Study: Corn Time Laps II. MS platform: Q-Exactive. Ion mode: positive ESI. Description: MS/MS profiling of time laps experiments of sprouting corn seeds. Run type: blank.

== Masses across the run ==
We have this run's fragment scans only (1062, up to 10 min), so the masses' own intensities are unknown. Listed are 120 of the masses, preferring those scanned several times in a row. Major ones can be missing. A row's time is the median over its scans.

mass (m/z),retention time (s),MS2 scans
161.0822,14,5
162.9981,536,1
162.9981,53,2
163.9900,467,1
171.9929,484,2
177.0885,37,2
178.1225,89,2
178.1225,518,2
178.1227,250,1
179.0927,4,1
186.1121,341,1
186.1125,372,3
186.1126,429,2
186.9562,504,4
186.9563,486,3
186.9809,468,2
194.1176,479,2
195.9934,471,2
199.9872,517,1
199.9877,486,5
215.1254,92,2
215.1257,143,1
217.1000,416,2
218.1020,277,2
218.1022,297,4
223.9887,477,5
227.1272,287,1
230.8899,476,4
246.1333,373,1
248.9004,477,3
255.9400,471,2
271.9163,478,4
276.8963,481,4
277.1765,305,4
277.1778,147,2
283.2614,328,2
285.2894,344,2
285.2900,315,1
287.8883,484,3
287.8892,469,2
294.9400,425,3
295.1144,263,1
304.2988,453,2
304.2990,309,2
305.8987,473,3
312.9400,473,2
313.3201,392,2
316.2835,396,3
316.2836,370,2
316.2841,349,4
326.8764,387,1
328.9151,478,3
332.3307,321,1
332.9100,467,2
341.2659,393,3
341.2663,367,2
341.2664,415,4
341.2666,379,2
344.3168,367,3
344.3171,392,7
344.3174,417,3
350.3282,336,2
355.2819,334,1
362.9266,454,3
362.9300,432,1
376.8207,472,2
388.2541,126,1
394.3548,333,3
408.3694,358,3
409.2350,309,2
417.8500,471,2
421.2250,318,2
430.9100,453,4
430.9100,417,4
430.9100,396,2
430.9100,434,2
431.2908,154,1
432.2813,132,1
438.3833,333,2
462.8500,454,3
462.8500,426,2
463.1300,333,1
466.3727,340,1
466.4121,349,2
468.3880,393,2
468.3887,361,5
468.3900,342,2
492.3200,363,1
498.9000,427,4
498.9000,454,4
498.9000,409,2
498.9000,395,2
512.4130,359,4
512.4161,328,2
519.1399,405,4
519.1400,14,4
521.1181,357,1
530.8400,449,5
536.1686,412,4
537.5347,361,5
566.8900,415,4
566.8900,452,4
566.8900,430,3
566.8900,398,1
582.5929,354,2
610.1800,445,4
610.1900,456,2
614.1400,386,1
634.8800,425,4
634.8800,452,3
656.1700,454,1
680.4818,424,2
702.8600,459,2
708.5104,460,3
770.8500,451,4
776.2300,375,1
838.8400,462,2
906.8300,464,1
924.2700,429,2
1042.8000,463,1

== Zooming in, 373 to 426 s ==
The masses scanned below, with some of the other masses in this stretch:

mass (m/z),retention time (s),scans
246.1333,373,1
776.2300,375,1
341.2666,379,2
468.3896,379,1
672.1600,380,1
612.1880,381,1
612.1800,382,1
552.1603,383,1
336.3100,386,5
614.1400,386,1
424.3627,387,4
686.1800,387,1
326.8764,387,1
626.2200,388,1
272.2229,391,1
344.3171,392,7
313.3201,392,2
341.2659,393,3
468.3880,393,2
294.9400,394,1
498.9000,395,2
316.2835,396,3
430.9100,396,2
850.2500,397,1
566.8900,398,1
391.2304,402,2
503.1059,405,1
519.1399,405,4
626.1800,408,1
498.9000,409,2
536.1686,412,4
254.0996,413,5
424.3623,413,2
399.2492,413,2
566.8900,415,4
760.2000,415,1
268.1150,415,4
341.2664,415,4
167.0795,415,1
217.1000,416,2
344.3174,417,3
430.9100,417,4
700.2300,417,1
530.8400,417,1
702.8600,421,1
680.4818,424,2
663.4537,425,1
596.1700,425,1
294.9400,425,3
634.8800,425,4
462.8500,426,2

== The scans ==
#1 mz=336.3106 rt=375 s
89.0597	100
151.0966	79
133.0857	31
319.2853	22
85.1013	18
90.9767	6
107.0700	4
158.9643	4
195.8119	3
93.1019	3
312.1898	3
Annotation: Likely Triethylene Glycol Monododecyl Ether, CCCCCCCCCCCCOCCOCCOCCO or a close isomer (C18H38O4, [M+NH4]+). (p = 0.72). Class: Organooxygen compounds.
Assigned peaks:
85.1013: C6H13+
151.0966: C6H15O4+
319.2853: C18H39O4+ (loss of NH3)

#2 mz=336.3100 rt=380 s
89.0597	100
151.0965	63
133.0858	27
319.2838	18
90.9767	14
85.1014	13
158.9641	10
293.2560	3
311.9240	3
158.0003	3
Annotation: Likely Triethylene Glycol Monododecyl Ether, CCCCCCCCCCCCOCCOCCOCCO or a close isomer (C18H38O4, [M+NH4]+). (p = 0.71). Class: Organooxygen compounds.
Assigned peaks:
85.1014: C6H13+
151.0965: C6H15O4+
319.2838: C18H39O4+ (loss of NH3)

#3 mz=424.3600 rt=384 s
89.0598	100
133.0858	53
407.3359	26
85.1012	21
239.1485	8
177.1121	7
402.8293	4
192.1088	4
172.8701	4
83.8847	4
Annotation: Likely Laureth-5, CCCCCCCCCCCCOCCOCCOCCOCCOCCO or a close isomer (C22H46O6, [M+NH4]+). (p = 0.80).
Assigned peaks:
85.1012: C6H13+
239.1485: C10H23O6+
407.3359: C22H47O6+ (loss of NH3)

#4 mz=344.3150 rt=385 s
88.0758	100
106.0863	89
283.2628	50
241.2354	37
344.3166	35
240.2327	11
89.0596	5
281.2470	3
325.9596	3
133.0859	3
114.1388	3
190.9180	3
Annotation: Likely N,N-bis(2-hydroxyethyl)hexadecanamide, CCCCCCCCCCCCCCCC(=O)N(CCO)CCO or a close isomer (C20H41NO3, [M+H]+). (p = 0.72).
Assigned peaks:
88.0758: C4H10NO+
106.0863: C4H12NO2+
240.2327: C15H30NO+
283.2628: C18H35O2+ (loss of C2H7NO)
344.3166: C20H42NO3+ (precursor)

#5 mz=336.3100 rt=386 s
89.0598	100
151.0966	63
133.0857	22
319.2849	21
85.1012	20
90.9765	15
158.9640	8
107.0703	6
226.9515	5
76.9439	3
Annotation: Likely Triethylene Glycol Monododecyl Ether, CCCCCCCCCCCCOCCOCCOCCO or a close isomer (C18H38O4, [M+NH4]+). (p = 0.71). Class: Organooxygen compounds.
Assigned peaks:
85.1012: C6H13+
107.0703: C4H11O3+
151.0966: C6H15O4+
319.2849: C18H39O4+ (loss of NH3)

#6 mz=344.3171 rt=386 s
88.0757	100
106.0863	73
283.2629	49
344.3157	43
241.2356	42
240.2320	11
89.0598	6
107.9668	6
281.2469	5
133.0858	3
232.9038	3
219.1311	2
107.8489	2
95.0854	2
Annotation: Likely N,N-bis(2-hydroxyethyl)hexadecanamide, CCCCCCCCCCCCCCCC(=O)N(CCO)CCO or a close isomer (C20H41NO3, [M+H]+). (p = 0.72). Class: Fatty Acyls.
Assigned peaks:
88.0757: C4H10NO+
106.0863: C4H12NO2+
240.2320: C15H30NO+
281.2469: C18H33O2+
283.2629: C18H35O2+ (loss of C2H7NO)
344.3157: C20H42NO3+ (precursor)

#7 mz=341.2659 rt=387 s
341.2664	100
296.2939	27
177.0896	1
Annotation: Ion formula C18H38NaO4+; adduct and structure open. Another ion of the same compound would help confirm this.

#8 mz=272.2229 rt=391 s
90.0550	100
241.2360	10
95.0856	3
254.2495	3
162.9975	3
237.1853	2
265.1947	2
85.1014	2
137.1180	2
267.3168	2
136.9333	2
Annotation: Level 2: C15H29NO3 | [M+H]+ | CCCCCCCCCCCC(=O)NC(C)C(=O)O Branching and double-bond position are not determined by this spectrum.
Assigned peaks:
85.1014: C6H13+
90.0550: C3H8NO2+
95.0856: C7H11+
237.1853: C15H25O2+ (loss of H2O + NH3)

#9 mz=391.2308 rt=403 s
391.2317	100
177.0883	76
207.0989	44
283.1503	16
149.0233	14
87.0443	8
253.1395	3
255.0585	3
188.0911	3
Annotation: [M+H]+ of C15H30N6O6: Hexa(methoxymethyl)melamine, COCN(COC)c1nc(N(COC)COC)nc(N(COC)COC)n1. (p = 0.92). Class: Organonitrogen compounds.
Ranked candidates for C15H30N6O6 [M+H]+:
Hexa(methoxymethyl)melamine, COCN(COC)c1nc(N(COC)COC)nc(N(COC)COC)n1 (92%)
other (8%)
Assigned peaks:
87.0443: C4H7O2+
149.0233: C8H5O3+
391.2317: C15H31N6O6+ (precursor)

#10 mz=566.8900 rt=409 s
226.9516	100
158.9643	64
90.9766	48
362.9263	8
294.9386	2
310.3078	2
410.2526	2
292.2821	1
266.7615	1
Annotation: Likely salt cluster ion. (p = 0.80)

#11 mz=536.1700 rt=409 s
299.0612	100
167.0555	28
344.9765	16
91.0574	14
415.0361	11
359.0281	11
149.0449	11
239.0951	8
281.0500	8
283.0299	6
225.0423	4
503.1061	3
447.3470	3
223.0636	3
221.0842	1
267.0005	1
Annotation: Likely siloxane background ion. (p = 0.95)

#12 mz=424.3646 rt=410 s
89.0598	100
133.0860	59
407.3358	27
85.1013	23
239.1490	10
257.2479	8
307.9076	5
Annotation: Likely Laureth-5, CCCCCCCCCCCCOCCOCCOCCOCCOCCO or a close isomer (C22H46O6, [M+NH4]+). (p = 0.81). Class: Organooxygen compounds.
Assigned peaks:
85.1013: C6H13+
239.1490: C10H23O6+
407.3358: C22H47O6+ (loss of NH3)

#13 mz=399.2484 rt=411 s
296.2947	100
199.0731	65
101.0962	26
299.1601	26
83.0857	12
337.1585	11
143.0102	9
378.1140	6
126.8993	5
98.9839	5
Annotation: Likely Tri(butoxyethyl)phosphate, CCCCOCCOP(=O)(OCCOCCCC)OCCOCCCC (C18H39O7P, [M+H]+). (p = 0.89). Class: Organic phosphoric acids and derivatives.
Ranked candidates for C18H39O7P [M+H]+:
Tri(butoxyethyl)phosphate, CCCCOCCOP(=O)(OCCOCCCC)OCCOCCCC (89%)
other (11%)
Assigned peaks:
83.0857: C6H11+
98.9839: H4O4P+
101.0962: C6H13O+
143.0102: C2H8O5P+
199.0731: C6H16O5P+
299.1601: C12H28O6P+

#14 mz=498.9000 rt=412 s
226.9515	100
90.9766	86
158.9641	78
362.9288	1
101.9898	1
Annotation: Likely salt cluster ion. (p = 0.96)

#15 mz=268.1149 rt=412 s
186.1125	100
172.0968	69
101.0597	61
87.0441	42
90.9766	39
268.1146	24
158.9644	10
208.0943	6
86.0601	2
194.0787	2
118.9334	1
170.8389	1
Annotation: C11H19NNaO5+; most likely C11H19NO5 as [M+Na]+. No structure assigned. Another ion of the same compound would help confirm this. (p = 0.83).
Assigned peaks:
87.0441: C4H7O2+
101.0597: C5H9O2+
172.0968: C8H14NO3+ (loss of C3H5NaO2)
186.1125: C9H16NO3+ (loss of C2H3NaO2)
208.0943: C9H15NNaO3+ (loss of C2H4O2)
268.1146: C11H19NNaO5+ (precursor)

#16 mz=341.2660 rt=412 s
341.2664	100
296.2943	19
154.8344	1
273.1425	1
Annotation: Ion formula C18H38NaO4+; adduct and structure open. Another ion of the same compound would help confirm this.

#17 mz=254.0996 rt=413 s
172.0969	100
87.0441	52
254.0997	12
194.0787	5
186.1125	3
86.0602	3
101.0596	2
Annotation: Tentatively 2-[acetyl(2-acetyloxyethyl)amino]ethyl acetate, CC(=O)OCCN(CCOC(C)=O)C(C)=O (C10H17NO5, [M+Na]+). (p = 0.65). Class: Carboxylic acids and derivatives.
Ranked candidates for C10H17NO5 [M+Na]+:
2-[acetyl(2-acetyloxyethyl)amino]ethyl acetate, CC(=O)OCCN(CCOC(C)=O)C(C)=O (65%)
other (35%)
Assigned peaks:
87.0441: C4H7O2+
172.0969: C8H14NO3+ (loss of C2H3NaO2)
194.0787: C8H13NNaO3+ (loss of C2H4O2)
254.0997: C10H17NNaO5+ (precursor)

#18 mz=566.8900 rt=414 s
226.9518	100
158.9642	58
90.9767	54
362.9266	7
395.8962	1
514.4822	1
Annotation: Likely salt cluster ion. (p = 0.80)

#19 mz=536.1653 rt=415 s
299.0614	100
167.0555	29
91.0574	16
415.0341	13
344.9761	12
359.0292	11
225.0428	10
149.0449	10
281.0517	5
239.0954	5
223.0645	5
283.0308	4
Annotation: Likely siloxane background ion. (p = 0.95)

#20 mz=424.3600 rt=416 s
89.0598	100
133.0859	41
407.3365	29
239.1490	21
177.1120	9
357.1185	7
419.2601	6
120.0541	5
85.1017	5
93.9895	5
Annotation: Likely Laureth-5, CCCCCCCCCCCCOCCOCCOCCOCCOCCO or a close isomer (C22H46O6, [M+NH4]+). (p = 0.80). Class: Organooxygen compounds.
Assigned peaks:
85.1017: C6H13+
239.1490: C10H23O6+
407.3365: C22H47O6+ (loss of NH3)

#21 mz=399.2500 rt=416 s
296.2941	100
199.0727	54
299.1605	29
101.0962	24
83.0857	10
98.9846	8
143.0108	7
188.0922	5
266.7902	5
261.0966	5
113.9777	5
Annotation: Likely Tri(butoxyethyl)phosphate, CCCCOCCOP(=O)(OCCOCCCC)OCCOCCCC (C18H39O7P, [M+H]+). (p = 0.89). Class: Organic phosphoric acids and derivatives.
Ranked candidates for C18H39O7P [M+H]+:
Tri(butoxyethyl)phosphate, CCCCOCCOP(=O)(OCCOCCCC)OCCOCCCC (89%)
other (11%)
Assigned peaks:
83.0857: C6H11+
98.9846: H4O4P+
101.0962: C6H13O+
143.0108: C2H8O5P+
199.0727: C6H16O5P+
299.1605: C12H28O6P+

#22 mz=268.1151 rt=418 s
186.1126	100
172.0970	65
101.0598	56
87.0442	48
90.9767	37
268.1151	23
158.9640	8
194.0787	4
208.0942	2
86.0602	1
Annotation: C11H19NNaO5+; most likely C11H19NO5 as [M+Na]+. No structure assigned. (p = 0.82). Class: Carboxylic acids and derivatives. Another ion of the same compound would help confirm this.
Assigned peaks:
87.0442: C4H7O2+
101.0598: C5H9O2+
172.0970: C8H14NO3+ (loss of C3H5NaO2)
186.1126: C9H16NO3+ (loss of C2H3NaO2)
268.1151: C11H19NNaO5+ (precursor)

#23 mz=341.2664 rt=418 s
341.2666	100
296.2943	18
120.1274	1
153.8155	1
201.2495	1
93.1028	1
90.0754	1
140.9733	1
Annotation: Ion formula C18H38NaO4+; adduct and structure open. Another ion of the same compound would help confirm this.

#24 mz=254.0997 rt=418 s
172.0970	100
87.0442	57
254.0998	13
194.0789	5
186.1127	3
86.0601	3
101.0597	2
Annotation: Tentatively 2-[acetyl(2-acetyloxyethyl)amino]ethyl acetate, CC(=O)OCCN(CCOC(C)=O)C(C)=O (C10H17NO5, [M+Na]+). (p = 0.65). Class: Carboxylic acids and derivatives.
Ranked candidates for C10H17NO5 [M+Na]+:
2-[acetyl(2-acetyloxyethyl)amino]ethyl acetate, CC(=O)OCCN(CCOC(C)=O)C(C)=O (65%)
other (35%)
Assigned peaks:
87.0442: C4H7O2+
172.0970: C8H14NO3+ (loss of C2H3NaO2)
194.0789: C8H13NNaO3+ (loss of C2H4O2)
254.0998: C10H17NNaO5+ (precursor)

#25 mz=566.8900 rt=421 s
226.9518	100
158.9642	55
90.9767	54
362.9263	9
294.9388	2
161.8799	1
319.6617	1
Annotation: Likely salt cluster ion. (p = 0.80)

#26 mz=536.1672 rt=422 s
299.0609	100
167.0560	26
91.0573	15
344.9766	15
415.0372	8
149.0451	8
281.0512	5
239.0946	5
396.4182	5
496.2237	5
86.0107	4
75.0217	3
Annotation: Likely siloxane background ion. (p = 0.95)

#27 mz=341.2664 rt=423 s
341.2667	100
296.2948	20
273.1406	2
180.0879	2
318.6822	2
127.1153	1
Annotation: Ion formula C18H38NaO4+; adduct and structure open. Another ion of the same compound would help confirm this.

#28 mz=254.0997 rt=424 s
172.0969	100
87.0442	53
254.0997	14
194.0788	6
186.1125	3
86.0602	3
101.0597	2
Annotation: Tentatively 2-[acetyl(2-acetyloxyethyl)amino]ethyl acetate, CC(=O)OCCN(CCOC(C)=O)C(C)=O (C10H17NO5, [M+Na]+). (p = 0.65). Class: Carboxylic acids and derivatives.
Ranked candidates for C10H17NO5 [M+Na]+:
2-[acetyl(2-acetyloxyethyl)amino]ethyl acetate, CC(=O)OCCN(CCOC(C)=O)C(C)=O (65%)
other (35%)
Assigned peaks:
87.0442: C4H7O2+
172.0969: C8H14NO3+ (loss of C2H3NaO2)
194.0788: C8H13NNaO3+ (loss of C2H4O2)
254.0997: C10H17NNaO5+ (precursor)

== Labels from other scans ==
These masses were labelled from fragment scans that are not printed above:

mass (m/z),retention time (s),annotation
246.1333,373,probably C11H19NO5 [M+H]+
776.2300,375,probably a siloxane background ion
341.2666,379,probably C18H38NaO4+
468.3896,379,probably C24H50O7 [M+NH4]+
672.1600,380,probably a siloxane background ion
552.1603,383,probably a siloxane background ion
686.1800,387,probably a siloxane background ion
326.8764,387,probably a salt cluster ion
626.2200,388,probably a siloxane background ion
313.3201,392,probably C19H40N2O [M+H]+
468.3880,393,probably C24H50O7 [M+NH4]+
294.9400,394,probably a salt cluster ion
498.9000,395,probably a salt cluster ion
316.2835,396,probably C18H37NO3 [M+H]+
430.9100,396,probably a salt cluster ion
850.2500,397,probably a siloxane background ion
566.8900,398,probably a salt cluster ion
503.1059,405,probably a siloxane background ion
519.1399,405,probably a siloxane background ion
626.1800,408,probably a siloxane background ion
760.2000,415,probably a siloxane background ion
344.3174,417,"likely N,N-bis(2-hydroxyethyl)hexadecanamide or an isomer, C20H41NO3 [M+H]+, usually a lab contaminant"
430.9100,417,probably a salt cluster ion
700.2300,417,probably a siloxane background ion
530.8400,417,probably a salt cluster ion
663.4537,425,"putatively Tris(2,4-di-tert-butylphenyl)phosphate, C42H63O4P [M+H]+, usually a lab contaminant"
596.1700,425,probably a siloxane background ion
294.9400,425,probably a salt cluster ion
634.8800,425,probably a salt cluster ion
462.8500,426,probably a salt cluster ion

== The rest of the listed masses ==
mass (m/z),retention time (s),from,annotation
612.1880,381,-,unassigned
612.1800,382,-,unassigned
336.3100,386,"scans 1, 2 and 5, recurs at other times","likely Triethylene Glycol Monododecyl Ether or an isomer, C18H38O4 [M+NH4]+, usually a lab contaminant (perhaps background, or a peak's tail)"
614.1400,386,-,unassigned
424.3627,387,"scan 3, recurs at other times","likely Laureth-5 or an isomer, C22H46O6 [M+NH4]+, usually a lab contaminant (perhaps background, or a peak's tail)"
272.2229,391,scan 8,"putatively CCCCCCCCCCCC(=O)NC(C)C(=O)O or an isomer, C15H29NO3 [M+H]+"
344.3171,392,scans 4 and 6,"likely N,N-bis(2-hydroxyethyl)hexadecanamide or an isomer, C20H41NO3 [M+H]+, usually a lab contaminant"
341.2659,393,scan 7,probably C18H38NaO4+
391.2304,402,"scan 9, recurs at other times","Hexa(methoxymethyl)melamine, C15H30N6O6 [M+H]+, usually a lab contaminant (perhaps background, or a peak's tail)"
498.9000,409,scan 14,probably a salt cluster ion
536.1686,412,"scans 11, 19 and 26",probably a siloxane background ion
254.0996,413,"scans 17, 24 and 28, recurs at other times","tentatively 2-[acetyl(2-acetyloxyethyl)amino]ethyl acetate, C10H17NO5 [M+Na]+, usually a lab contaminant (perhaps background, or a peak's tail)"
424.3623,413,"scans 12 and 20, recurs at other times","likely Laureth-5 or an isomer, C22H46O6 [M+NH4]+, usually a lab contaminant (perhaps background, or a peak's tail)"
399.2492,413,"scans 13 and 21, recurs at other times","likely Tri(butoxyethyl)phosphate, C18H39O7P [M+H]+, usually a lab contaminant (perhaps background, or a peak's tail)"
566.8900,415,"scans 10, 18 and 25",probably a salt cluster ion
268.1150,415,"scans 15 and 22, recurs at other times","probably C11H19NO5 [M+Na]+ (perhaps background, or a peak's tail)"
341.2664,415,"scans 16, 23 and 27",probably C18H38NaO4+
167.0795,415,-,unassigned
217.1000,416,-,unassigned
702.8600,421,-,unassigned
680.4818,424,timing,"probably [M+NH4]+ of the molecule that gives 663.4537 (putatively Tris(2,4-di-tert-butylphenyl)phosphate), usually a lab contaminant"

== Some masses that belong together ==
- At 425 s, 2 masses probably come from one molecule, putatively Tris(2,4-di-tert-butylphenyl)phosphate (C42H63O4P), usually a lab contaminant: 663.4537 [M+H]+ and 680.4818 [M+NH4]+.